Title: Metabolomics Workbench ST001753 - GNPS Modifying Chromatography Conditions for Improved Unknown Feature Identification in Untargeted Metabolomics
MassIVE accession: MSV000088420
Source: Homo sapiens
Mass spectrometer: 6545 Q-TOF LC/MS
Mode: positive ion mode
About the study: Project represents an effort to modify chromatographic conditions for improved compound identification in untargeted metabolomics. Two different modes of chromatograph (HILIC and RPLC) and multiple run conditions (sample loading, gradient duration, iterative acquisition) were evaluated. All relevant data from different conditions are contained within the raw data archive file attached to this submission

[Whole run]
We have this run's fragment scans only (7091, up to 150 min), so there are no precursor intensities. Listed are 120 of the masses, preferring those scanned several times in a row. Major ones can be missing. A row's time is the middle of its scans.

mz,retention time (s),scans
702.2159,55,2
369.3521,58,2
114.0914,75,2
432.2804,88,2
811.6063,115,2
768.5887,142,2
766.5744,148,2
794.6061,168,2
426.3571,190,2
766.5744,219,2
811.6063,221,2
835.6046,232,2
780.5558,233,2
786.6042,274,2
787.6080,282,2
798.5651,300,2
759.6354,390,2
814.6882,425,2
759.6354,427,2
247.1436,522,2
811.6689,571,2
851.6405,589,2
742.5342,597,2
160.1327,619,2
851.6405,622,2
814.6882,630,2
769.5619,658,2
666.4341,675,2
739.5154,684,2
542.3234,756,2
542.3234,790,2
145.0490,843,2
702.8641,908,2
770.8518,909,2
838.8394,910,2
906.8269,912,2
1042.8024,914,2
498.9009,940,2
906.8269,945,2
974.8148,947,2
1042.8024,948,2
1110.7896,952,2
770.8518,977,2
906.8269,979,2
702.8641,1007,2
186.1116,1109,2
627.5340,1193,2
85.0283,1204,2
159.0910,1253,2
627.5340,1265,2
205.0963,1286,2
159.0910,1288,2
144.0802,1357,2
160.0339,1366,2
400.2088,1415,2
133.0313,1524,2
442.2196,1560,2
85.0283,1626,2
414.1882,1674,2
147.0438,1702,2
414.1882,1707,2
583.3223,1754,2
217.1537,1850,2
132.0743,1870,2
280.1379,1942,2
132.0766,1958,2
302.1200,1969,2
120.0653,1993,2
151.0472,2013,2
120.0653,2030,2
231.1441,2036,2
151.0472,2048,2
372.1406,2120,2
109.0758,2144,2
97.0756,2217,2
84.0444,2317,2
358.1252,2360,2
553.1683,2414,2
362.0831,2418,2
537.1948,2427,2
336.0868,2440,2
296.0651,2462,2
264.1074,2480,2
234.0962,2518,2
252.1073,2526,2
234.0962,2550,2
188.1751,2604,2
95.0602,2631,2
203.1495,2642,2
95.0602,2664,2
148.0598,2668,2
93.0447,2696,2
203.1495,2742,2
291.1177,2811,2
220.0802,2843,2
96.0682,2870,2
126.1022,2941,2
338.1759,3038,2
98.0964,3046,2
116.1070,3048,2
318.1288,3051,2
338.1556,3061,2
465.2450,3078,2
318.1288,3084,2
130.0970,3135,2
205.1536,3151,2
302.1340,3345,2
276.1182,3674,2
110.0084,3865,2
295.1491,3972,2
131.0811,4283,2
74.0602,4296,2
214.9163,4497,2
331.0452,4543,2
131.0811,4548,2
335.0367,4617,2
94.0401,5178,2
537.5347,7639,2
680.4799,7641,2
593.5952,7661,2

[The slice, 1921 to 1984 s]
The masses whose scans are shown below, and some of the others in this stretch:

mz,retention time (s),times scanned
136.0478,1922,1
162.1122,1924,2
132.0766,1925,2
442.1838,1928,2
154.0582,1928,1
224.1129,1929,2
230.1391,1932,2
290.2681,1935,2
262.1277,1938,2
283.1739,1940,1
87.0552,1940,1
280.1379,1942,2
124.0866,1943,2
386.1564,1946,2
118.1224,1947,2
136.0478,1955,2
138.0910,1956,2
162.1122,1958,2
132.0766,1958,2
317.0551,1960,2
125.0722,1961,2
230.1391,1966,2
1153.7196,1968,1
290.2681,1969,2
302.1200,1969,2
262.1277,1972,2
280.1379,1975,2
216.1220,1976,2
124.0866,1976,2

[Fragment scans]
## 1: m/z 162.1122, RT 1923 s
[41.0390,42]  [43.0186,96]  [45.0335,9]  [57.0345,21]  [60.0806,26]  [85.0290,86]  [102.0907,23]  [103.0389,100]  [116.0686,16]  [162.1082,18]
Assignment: The ion is C7H16NO3+. Estimated probability 1.00. Class: Organonitrogen compounds.
Peak formulas, by exact mass:
  103.0389 = C4H7O3+
  102.0907 = C5H12NO+
  85.0290 = C4H5O2+
  60.0806 = C3H10N+
  57.0345 = C3H5O+
  45.0335 = C2H5O+
  43.0186 = C2H3O+
  41.0390 = C3H5+

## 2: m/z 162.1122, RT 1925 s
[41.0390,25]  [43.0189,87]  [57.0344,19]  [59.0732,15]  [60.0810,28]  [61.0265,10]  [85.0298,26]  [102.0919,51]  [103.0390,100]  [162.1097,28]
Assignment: The ion is C7H16NO3+. Estimated probability 1.00. Class: Organonitrogen compounds.
Peak formulas, by exact mass:
  103.0390 = C4H7O3+
  102.0919 = C5H12NO+
  60.0810 = C3H10N+
  57.0344 = C3H5O+
  43.0189 = C2H3O+
  41.0390 = C3H5+

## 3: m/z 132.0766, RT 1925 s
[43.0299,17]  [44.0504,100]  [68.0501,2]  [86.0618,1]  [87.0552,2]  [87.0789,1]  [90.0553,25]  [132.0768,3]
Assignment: Level 2: Creatine | C4H9N3O2 | [M+H]+ | CN(CC(=O)O)C(=N)N. Class: Organic acids and derivatives / Carboxylic acids and derivatives.
Peak formulas, by exact mass:
  132.0768 = C4H10N3O2+ (precursor)
  90.0553 = C3H8NO2+
  87.0552 = C3H7N2O+
  44.0504 = C2H6N+

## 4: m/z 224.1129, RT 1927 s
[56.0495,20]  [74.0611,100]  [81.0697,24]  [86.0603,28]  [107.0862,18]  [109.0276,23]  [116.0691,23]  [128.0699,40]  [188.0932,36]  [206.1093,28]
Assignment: Ion formula probably C8H18NO6+. A better scan would help confirm this. Estimated probability 0.81.
Peak formulas, by exact mass:
  128.0699 = C6H10NO2+
  109.0276 = C6H5O2+
  86.0603 = C4H8NO+
  81.0697 = C6H9+
  74.0611 = C3H8NO+
  56.0495 = C3H6N+

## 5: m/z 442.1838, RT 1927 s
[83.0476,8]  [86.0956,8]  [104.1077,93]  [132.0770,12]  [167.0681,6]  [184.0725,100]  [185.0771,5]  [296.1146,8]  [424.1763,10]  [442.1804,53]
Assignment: Low-mass fragments fit 104.1077 C5H14NO+, 86.0956 C5H12N+. Commonly read as 104.1077 (choline), though other structures fit. Formula: undetermined. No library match.

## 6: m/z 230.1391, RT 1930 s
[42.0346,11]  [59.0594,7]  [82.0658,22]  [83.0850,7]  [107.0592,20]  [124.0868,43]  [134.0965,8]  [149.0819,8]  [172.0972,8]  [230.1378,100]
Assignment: The ion is C12H16N5+. Estimated probability 0.94. Class: Diazines.
Peak formulas, by exact mass:
  230.1378 = C12H16N5+ (precursor)
  149.0819 = C7H9N4+
  134.0965 = C9H12N+
  124.0868 = C6H10N3+
  107.0592 = C6H7N2+
  83.0850 = C6H11+
  82.0658 = C5H8N+
  59.0594 = C2H7N2+
  42.0346 = C2H4N+

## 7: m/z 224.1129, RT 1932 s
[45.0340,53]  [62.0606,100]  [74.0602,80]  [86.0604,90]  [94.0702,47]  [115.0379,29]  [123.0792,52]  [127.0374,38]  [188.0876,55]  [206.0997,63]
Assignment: Ion formula probably C8H18NO6+. Estimated probability 0.83.
Peak formulas, by exact mass:
  115.0379 = C5H7O3+
  86.0604 = C4H8NO+
  74.0602 = C3H8NO+
  62.0606 = C2H8NO+
  45.0340 = C2H5O+

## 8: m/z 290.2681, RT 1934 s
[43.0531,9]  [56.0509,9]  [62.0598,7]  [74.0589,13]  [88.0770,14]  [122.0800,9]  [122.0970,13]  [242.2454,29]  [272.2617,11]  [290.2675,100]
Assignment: Ion formula probably C16H36NO3+.

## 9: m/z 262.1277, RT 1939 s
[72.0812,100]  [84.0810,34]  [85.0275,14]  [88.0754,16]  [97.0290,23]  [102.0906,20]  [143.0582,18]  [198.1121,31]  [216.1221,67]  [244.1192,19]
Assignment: The ion is C11H20NO6+. Estimated probability 1.00. Class: Carboxylic acids and derivatives.
Peak formulas, by exact mass:
  244.1192 = C11H18NO5+
  216.1221 = C10H18NO4+
  198.1121 = C10H16NO3+
  102.0906 = C5H12NO+
  97.0290 = C5H5O2+
  88.0754 = C4H10NO+
  85.0275 = C4H5O2+
  84.0810 = C5H10N+
  72.0812 = C4H10N+

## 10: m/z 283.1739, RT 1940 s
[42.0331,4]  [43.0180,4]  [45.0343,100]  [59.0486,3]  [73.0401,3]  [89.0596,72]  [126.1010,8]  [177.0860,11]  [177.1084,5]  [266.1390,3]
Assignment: Hexaethylene glycol, OCCOCCOCCOCCOCCOCCO; C12H26O7, [M+H]+. No standard was run. Estimated probability 0.95. Class: Organooxygen compounds.
Candidates for C12H26O7 [M+H]+, with the chance of each:
  Hexaethylene glycol, OCCOCCOCCOCCOCCOCCO, p=95%
  none of these, p=5%
Peak formulas, by exact mass:
  89.0596 = C4H9O2+
  45.0343 = C2H5O+
  43.0180 = C2H3O+

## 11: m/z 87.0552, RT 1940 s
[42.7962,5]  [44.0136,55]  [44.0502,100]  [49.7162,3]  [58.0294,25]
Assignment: Likely formula C3H6N2O ([M+H]+, ion C3H7N2O+). Estimated probability 0.98.
Candidates for C3H6N2O [M+H]+, with the chance of each:
  1-methyl-1,3-diazetidin-2-one, CN1CNC1=O, p=18%
  2-Imidazolidinone, O=C1NCCN1, p=11%
  none of these, p=71%
Peak formulas, by exact mass:
  58.0294 = C2H4NO+
  44.0502 = C2H6N+
  44.0136 = CH2NO+

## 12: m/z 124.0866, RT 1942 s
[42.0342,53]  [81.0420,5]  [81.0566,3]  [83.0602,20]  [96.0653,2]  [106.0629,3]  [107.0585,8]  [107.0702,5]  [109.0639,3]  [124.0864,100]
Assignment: The ion is C6H10N3+. Estimated probability 1.00.
Peak formulas, by exact mass:
  124.0864 = C6H10N3+ (precursor)
  83.0602 = C4H7N2+
  42.0342 = C2H4N+

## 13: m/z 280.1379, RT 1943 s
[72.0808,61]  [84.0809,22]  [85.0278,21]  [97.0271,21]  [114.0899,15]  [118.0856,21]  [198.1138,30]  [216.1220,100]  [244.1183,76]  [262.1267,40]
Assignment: Level 3: related to the [M+H]+ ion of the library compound, CC(C)(C)C(N)C(=O)OCC(=O)C(O)C(O)C(O)CO, with -CH2 (-14.0157 Da). Formula C11H21NO7, [M+H]+. Probably one CH2 fewer (demethylated form or lower homolog); the site is not known. Treat the relationship as a lead only.
Peak formulas, by exact mass:
  262.1267 = C11H20NO6+
  244.1183 = C11H18NO5+
  216.1220 = C10H18NO4+
  198.1138 = C10H16NO3+
  118.0856 = C5H12NO2+
  97.0271 = C5H5O2+
  85.0278 = C4H5O2+
  84.0809 = C5H10N+
  72.0808 = C4H10N+

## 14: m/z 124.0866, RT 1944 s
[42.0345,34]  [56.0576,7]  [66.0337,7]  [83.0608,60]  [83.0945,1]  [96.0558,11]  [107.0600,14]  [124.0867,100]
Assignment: The ion is C6H10N3+. Estimated probability 1.00.
Peak formulas, by exact mass:
  124.0867 = C6H10N3+ (precursor)
  107.0600 = C6H7N2+
  96.0558 = C4H6N3+
  83.0608 = C4H7N2+
  66.0337 = C4H4N+
  42.0345 = C2H4N+

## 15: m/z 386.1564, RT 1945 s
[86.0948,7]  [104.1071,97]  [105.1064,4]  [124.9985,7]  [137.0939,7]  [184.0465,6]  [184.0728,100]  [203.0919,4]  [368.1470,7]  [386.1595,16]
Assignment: Tentatively the lipid LPC 6:1;O2 (C14H28NO9P, [M+H]+). Estimated probability 0.75.
Peak formulas, by exact mass:
  386.1595 = C14H29NO9P+ (precursor)
  368.1470 = C14H27NO8P+
  203.0919 = C9H15O5+
  184.0728 = C5H15NO4P+
  124.9985 = C2H6O4P+
  104.1071 = C5H14NO+

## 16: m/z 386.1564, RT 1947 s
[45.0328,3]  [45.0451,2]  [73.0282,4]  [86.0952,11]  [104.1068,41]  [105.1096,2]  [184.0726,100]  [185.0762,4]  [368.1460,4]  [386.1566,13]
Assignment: Tentatively the lipid LPC 6:1;O2 (C14H28NO9P, [M+H]+). Estimated probability 0.76.
Peak formulas, by exact mass:
  386.1566 = C14H29NO9P+ (precursor)
  368.1460 = C14H27NO8P+
  184.0726 = C5H15NO4P+
  104.1068 = C5H14NO+
  86.0952 = C5H12N+

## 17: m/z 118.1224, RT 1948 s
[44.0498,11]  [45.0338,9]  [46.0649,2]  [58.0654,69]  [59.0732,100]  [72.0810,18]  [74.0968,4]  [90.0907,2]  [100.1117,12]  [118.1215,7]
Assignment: [M+H]+ of C6H15NO, probably N,N-Diethylethanolamine, CCN(CC)CCO. Estimated probability 0.80. Class: Organonitrogen compounds.
Candidates for C6H15NO [M+H]+, with the chance of each:
  N,N-Diethylethanolamine, CCN(CC)CCO, p=80%
  none of these, p=20%
Peak formulas, by exact mass:
  118.1215 = C6H16NO+ (precursor)
  100.1117 = C6H14N+
  72.0810 = C4H10N+
  58.0654 = C3H8N+
  45.0338 = C2H5O+
  44.0498 = C2H6N+

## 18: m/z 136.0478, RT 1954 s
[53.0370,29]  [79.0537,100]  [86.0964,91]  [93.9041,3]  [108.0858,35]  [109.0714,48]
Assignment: Formula: undetermined. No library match.

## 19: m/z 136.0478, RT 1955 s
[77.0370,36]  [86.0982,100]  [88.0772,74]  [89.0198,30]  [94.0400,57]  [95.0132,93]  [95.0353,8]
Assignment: Ion formula probably C4H7N3NaO+. Another ion of the same compound would help confirm this. Much of the strong signal is not assigned to this ion.

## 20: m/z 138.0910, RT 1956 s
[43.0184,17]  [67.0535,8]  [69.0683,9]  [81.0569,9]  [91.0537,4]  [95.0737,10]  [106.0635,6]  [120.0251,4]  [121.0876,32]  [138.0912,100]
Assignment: Likely formula C8H11NO ([M+H]+, ion C8H12NO+). Estimated probability 0.89.
Peak formulas, by exact mass:
  138.0912 = C8H12NO+ (precursor)
  121.0876 = C8H11N+•
  91.0537 = C7H7+
  67.0535 = C5H7+
  43.0184 = C2H3O+

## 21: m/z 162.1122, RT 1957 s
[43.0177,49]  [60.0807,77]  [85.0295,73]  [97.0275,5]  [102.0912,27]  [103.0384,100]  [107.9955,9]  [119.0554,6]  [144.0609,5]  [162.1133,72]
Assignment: The ion is C7H16NO3+. Estimated probability 1.00. Class: Organonitrogen compounds.
Peak formulas, by exact mass:
  162.1133 = C7H16NO3+ (precursor)
  103.0384 = C4H7O3+
  102.0912 = C5H12NO+
  85.0295 = C4H5O2+
  60.0807 = C3H10N+
  43.0177 = C2H3O+

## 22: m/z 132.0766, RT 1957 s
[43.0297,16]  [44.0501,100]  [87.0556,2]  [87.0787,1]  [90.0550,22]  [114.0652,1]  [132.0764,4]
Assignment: Tentatively Creatine, CN(CC(=O)O)C(=N)N (C4H9N3O2, [M+H]+). Estimated probability 0.61. Class: Carboxylic acids and derivatives.
Candidates for C4H9N3O2 [M+H]+, with the chance of each:
  Creatine, CN(CC(=O)O)C(=N)N, p=61%
  none of these, p=39%
Peak formulas, by exact mass:
  132.0764 = C4H10N3O2+ (precursor)
  90.0550 = C3H8NO2+
  44.0501 = C2H6N+

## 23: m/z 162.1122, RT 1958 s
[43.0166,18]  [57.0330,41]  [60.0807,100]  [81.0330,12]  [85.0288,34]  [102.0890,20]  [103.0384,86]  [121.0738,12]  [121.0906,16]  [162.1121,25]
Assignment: The ion is C7H16NO3+. Estimated probability 1.00. Class: Organonitrogen compounds.
Peak formulas, by exact mass:
  162.1121 = C7H16NO3+ (precursor)
  103.0384 = C4H7O3+
  85.0288 = C4H5O2+
  81.0330 = C5H5O+
  60.0807 = C3H10N+
  57.0330 = C3H5O+
  43.0166 = C2H3O+

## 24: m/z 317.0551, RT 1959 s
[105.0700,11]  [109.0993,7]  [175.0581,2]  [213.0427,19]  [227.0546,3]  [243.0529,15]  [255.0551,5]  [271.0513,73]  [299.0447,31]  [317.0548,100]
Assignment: Neutral losses: H2O to 299.0447, CH2O2 to 271.0513. Low-mass fragments fit 105.0700 C8H9+. Formula candidates: C10H13N4O6S+ 0.49; C15H15ClNaO4+ 0.08. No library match.

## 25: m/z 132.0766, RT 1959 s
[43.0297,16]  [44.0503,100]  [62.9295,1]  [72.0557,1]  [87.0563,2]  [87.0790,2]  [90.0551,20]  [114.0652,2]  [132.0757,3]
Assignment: Tentatively Creatine, CN(CC(=O)O)C(=N)N (C4H9N3O2, [M+H]+). Estimated probability 0.61. Class: Carboxylic acids and derivatives.
Candidates for C4H9N3O2 [M+H]+, with the chance of each:
  Creatine, CN(CC(=O)O)C(=N)N, p=61%
  none of these, p=39%
Peak formulas, by exact mass:
  132.0757 = C4H10N3O2+ (precursor)
  90.0551 = C3H8NO2+
  44.0503 = C2H6N+

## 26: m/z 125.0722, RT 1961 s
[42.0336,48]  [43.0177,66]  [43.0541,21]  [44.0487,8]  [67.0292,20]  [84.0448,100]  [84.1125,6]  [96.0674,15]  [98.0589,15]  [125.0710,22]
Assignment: The ion is C6H9N2O+. Estimated probability 0.92.
Peak formulas, by exact mass:
  125.0710 = C6H9N2O+ (precursor)
  98.0589 = C5H8NO+
  84.0448 = C4H6NO+
  67.0292 = C3H3N2+
  44.0487 = C2H6N+
  43.0541 = C3H7+
  43.0177 = C2H3O+
  42.0336 = C2H4N+

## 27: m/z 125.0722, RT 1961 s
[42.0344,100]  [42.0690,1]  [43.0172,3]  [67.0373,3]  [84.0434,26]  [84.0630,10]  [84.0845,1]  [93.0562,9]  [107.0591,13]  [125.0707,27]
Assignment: Likely formula C6H8N2O ([M+H]+, ion C6H9N2O+). Estimated probability 0.86.
Candidates for C6H8N2O [M+H]+, with the chance of each:
  2,4-dimethyl-1H-pyrimidin-6-one, Cc1cc(=O)[nH]c(C)n1, p=14%
  2,5-dimethyl-5H-pyrimidin-4-one, CC1=NC(=O)C(C)C=N1, p=9%
  5-methyl-7,7a-dihydroimidazo[5,1-b][1,3]oxazole, CC1=NCC2OC=CN12, p=6%
  7-methyl-1,4-dihydro-1,4-diazepin-5-one, CC1=CC(=O)NC=CN1, p=5%
  none of these, p=66%
Peak formulas, by exact mass:
  125.0707 = C6H9N2O+ (precursor)
  107.0591 = C6H7N2+
  84.0434 = C4H6NO+
  42.0344 = C2H4N+

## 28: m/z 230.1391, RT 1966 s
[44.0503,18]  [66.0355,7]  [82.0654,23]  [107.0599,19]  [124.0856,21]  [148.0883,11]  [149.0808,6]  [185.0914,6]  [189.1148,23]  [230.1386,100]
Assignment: The ion is C12H16N5+. Estimated probability 0.94. Class: Diazines.
Peak formulas, by exact mass:
  230.1386 = C12H16N5+ (precursor)
  189.1148 = C10H13N4+
  149.0808 = C7H9N4+
  124.0856 = C6H10N3+
  107.0599 = C6H7N2+
  82.0654 = C5H8N+
  44.0503 = C2H6N+

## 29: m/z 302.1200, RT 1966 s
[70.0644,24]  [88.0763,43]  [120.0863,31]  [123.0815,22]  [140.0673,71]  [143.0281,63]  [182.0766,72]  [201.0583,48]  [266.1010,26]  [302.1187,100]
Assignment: Neutral losses: C6H10O5 to 140.0673. Low-mass fragments fit 123.0815 C8H11O+, 88.0763 C4H10NO+, 70.0644 C4H8N+. Commonly read as 70.0644 (proline immonium), though other structures fit. Formula: undetermined. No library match.

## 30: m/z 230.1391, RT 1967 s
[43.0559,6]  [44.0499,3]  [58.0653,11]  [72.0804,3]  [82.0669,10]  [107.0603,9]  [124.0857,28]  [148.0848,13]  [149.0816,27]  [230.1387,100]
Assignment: Ion formula probably C12H16N5+. Estimated probability 0.67.
Peak formulas, by exact mass:
  230.1387 = C12H16N5+ (precursor)
  149.0816 = C7H9N4+
  124.0857 = C6H10N3+
  107.0603 = C6H7N2+
  72.0804 = C4H10N+
  58.0653 = C3H8N+
  44.0499 = C2H6N+

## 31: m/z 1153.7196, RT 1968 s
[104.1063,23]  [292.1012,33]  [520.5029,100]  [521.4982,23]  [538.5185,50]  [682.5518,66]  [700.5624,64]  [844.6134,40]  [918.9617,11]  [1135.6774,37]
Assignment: Likely formula C57H104N2O21 ([M+H]+, ion C57H105N2O21+). Estimated probability 0.75. Class: Sphingolipids.
Candidates for C57H104N2O21 [M+H]+, with the chance of each:
  GM3 d18:1/16:0, CCCCCCCCCCCCCC=CC(O)C(COC1OC(CO)C(OC2OC(CO)C(O)C(OC3(C(=O)O)CC(O)C(NC(C)=O)C(C(O)C(O)CO)O3)C2O)C(O)C1O)NC(=O)CCCCCCCCCCCCCCC, p=33%
  GM3 d20:0/14:1, CCCCC=CCCCCCCCC(=O)NC(COC1OC(CO)C(OC2OC(CO)C(O)C(OC3(C(=O)O)CC(O)C(NC(C)=O)C(C(O)C(O)CO)O3)C2O)C(O)C1O)C(O)CCCCCCCCCCCCCCCCC, p=11%
  GM3 d18:0/16:1, CCCCCCCCCC=CCCCCC(=O)NC(COC1OC(CO)C(OC2OC(CO)C(O)C(OC3(C(=O)O)CC(O)C(NC(C)=O)C(C(O)C(O)CO)O3)C2O)C(O)C1O)C(O)CCCCCCCCCCCCCCC, p=11%
  GM3 d20:1/14:0, CCCCCCCCCCCCCCCC=CC(O)C(COC1OC(CO)C(OC2OC(CO)C(O)C(OC3(C(=O)O)CC(O)C(NC(C)=O)C(C(O)C(O)CO)O3)C2O)C(O)C1O)NC(=O)CCCCCCCCCCCCC, p=6%
  none of these, p=39%
Peak formulas, by exact mass:
  1135.6774 = C57H101NO21+•
  844.6134 = C46H86NO12+
  292.1012 = C11H18NO8+
  104.1063 = C5H14NO+

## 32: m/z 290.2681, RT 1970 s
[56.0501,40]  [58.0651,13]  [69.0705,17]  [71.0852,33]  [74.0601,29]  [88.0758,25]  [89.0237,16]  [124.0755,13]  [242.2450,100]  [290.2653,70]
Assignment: Low-mass fragments fit 89.0237 C3H5O3+, 88.0758 C4H10NO+, 74.0601 C3H8NO+, 71.0852 C5H11+, 69.0705 C5H9+, 58.0651 C3H8N+, 56.0501 C3H6N+. Formula: undetermined. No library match.

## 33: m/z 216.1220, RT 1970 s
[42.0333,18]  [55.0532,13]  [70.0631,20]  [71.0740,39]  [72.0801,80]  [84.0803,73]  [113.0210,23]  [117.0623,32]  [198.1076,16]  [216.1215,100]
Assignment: Ion formula probably C10H18NO4+. Estimated probability 0.79.
Peak formulas, by exact mass:
  216.1215 = C10H18NO4+ (precursor)
  84.0803 = C5H10N+
  72.0801 = C4H10N+
  55.0532 = C4H7+
  42.0333 = C2H4N+

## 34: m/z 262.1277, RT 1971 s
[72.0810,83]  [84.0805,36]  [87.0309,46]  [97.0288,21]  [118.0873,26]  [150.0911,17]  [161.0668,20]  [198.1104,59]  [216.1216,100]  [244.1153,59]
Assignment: The ion is C11H20NO6+. Estimated probability 1.00. Class: Carboxylic acids and derivatives.
Candidates for C11H21NO7 [M+H-H2O]+, with the chance of each:
  N-(1-Deoxy-1-fructosyl)valine, CC(C)C(NCC1(O)OC(CO)C(O)C1O)C(=O)O, p=11%
  CC(C)C(NCC(=O)C(O)C(O)C(O)CO)C(=O)O, p=10%
  N-(1-deoxy-fructopyranos-1-yl)-valine betaine, CC(C)C(NCC1(O)OCC(O)C(O)C1O)C(=O)O, p=4%
  none of these, p=75%
Peak formulas, by exact mass:
  216.1216 = C10H18NO4+
  150.0911 = C9H12NO+
  118.0873 = C5H12NO2+
  97.0288 = C5H5O2+
  84.0805 = C5H10N+
  72.0810 = C4H10N+

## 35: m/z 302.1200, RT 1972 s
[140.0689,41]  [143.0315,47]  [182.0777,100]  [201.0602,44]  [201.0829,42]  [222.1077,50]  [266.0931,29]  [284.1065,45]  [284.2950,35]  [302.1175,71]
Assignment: Likely formula C11H21NO7 ([M+Na]+, ion C11H21NNaO7+). Estimated probability 0.92. Class: Carboxylic acids and derivatives. Another ion of the same compound would help confirm this.
Peak formulas, by exact mass:
  302.1175 = C11H21NNaO7+ (precursor)
  182.0777 = C7H13NNaO3+
  143.0315 = C4H8NaO4+
  140.0689 = C5H11NNaO2+

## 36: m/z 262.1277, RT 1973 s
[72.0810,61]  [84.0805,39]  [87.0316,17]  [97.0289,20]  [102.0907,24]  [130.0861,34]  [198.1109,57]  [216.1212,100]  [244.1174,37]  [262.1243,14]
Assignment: The ion is C11H20NO6+. Estimated probability 1.00. Class: Carboxylic acids and derivatives.
Peak formulas, by exact mass:
  244.1174 = C11H18NO5+
  216.1212 = C10H18NO4+
  198.1109 = C10H16NO3+
  130.0861 = C6H12NO2+
  102.0907 = C5H12NO+
  97.0289 = C5H5O2+
  84.0805 = C5H10N+
  72.0810 = C4H10N+

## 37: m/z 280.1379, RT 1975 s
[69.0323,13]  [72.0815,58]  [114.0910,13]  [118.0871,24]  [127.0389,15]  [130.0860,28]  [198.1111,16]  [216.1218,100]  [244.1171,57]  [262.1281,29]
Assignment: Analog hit: a known compound | CC(C)(C)C(N)C(=O)OCC(=O)C(O)C(O)C(O)CO | [M+H]+ | delta -14.0157 | -CH2. That gives C11H21NO7 ([M+H]+). Treat the relationship as a lead only.
Peak formulas, by exact mass:
  262.1281 = C11H20NO6+
  244.1171 = C11H18NO5+
  216.1218 = C10H18NO4+
  198.1111 = C10H16NO3+
  130.0860 = C6H12NO2+
  118.0871 = C5H12NO2+
  114.0910 = C6H12NO+
  72.0815 = C4H10N+

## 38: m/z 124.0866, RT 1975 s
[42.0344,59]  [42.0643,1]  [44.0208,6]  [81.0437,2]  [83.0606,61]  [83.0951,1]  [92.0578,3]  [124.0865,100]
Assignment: The ion is C6H10N3+. Estimated probability 0.98.
Peak formulas, by exact mass:
  124.0865 = C6H10N3+ (precursor)
  83.0606 = C4H7N2+
  81.0437 = C4H5N2+
  42.0344 = C2H4N+

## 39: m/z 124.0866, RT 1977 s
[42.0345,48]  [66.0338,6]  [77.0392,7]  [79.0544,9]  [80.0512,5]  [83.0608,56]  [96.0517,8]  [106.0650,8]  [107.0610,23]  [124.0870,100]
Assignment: The ion is C6H10N3+. Estimated probability 1.00.
Peak formulas, by exact mass:
  124.0870 = C6H10N3+ (precursor)
  107.0610 = C6H7N2+
  83.0608 = C4H7N2+
  66.0338 = C4H4N+
  42.0345 = C2H4N+

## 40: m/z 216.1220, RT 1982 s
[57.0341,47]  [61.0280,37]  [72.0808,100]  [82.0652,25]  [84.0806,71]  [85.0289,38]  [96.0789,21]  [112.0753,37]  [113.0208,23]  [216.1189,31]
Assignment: The ion is C10H18NO4+. Estimated probability 0.96.
Peak formulas, by exact mass:
  112.0753 = C6H10NO+
  85.0289 = C4H5O2+
  84.0806 = C5H10N+
  82.0652 = C5H8N+
  72.0808 = C4H10N+
  61.0280 = C2H5O2+
  57.0341 = C3H5O+

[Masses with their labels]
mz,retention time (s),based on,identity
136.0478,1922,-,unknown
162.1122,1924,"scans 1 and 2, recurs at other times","C7H16NO3+ (perhaps background, or a peak's tail)"
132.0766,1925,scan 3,"putatively Creatine, C4H9N3O2 [M+H]+"
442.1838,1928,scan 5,unknown
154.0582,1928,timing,probably [M+Na]+ of the molecule that gives 132.0766 (putatively Creatine)
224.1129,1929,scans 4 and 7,tentatively C8H18NO6+
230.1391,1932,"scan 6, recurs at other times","C12H16N5+ (perhaps background, or a peak's tail)"
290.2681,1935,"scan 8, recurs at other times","tentatively C16H36NO3+ (perhaps background, or a peak's tail)"
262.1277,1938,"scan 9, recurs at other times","C11H20NO6+ (perhaps background, or a peak's tail)"
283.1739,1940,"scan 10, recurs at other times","Hexaethylene glycol, C12H26O7 [M+H]+, usually a lab contaminant (perhaps background, or a peak's tail)"
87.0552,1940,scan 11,probably C3H6N2O [M+H]+
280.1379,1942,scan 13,probably C11H21NO7 [M+H]+
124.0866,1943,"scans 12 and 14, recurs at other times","C6H10N3+ (perhaps background, or a peak's tail)"
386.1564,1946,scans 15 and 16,"tentatively LPC 6:1;O2, C14H28NO9P [M+H]+"
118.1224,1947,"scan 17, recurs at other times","likely N,N-Diethylethanolamine, C6H15NO [M+H]+, usually a lab contaminant (perhaps background, or a peak's tail)"
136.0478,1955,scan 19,tentatively C4H7N3NaO+ (the spectrum may be mixed)
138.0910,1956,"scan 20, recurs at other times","probably C8H11NO [M+H]+ (perhaps background, or a peak's tail)"
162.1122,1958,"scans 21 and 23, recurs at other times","C7H16NO3+ (perhaps background, or a peak's tail)"
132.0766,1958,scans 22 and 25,"tentatively Creatine, C4H9N3O2 [M+H]+"
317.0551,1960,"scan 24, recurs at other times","unknown (perhaps background, or a peak's tail)"
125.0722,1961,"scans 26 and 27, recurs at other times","probably C6H8N2O [M+H]+ (perhaps background, or a peak's tail)"
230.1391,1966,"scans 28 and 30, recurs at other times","C12H16N5+ (perhaps background, or a peak's tail)"
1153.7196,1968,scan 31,probably C57H104N2O21 [M+H]+
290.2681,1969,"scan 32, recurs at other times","unknown (perhaps background, or a peak's tail)"
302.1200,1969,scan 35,probably C11H21NO7 [M+Na]+
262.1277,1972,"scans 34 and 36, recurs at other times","C11H20NO6+ (perhaps background, or a peak's tail)"
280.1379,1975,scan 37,probably C11H21NO7 [M+H]+
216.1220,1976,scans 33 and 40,tentatively C10H18NO4+
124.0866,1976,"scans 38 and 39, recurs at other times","C6H10N3+ (perhaps background, or a peak's tail)"

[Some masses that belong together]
- At 1925 s, 2 masses probably come from one molecule, putatively Creatine (C4H9N3O2): 132.0766 [M+H]+ and 154.0582 [M+Na]+.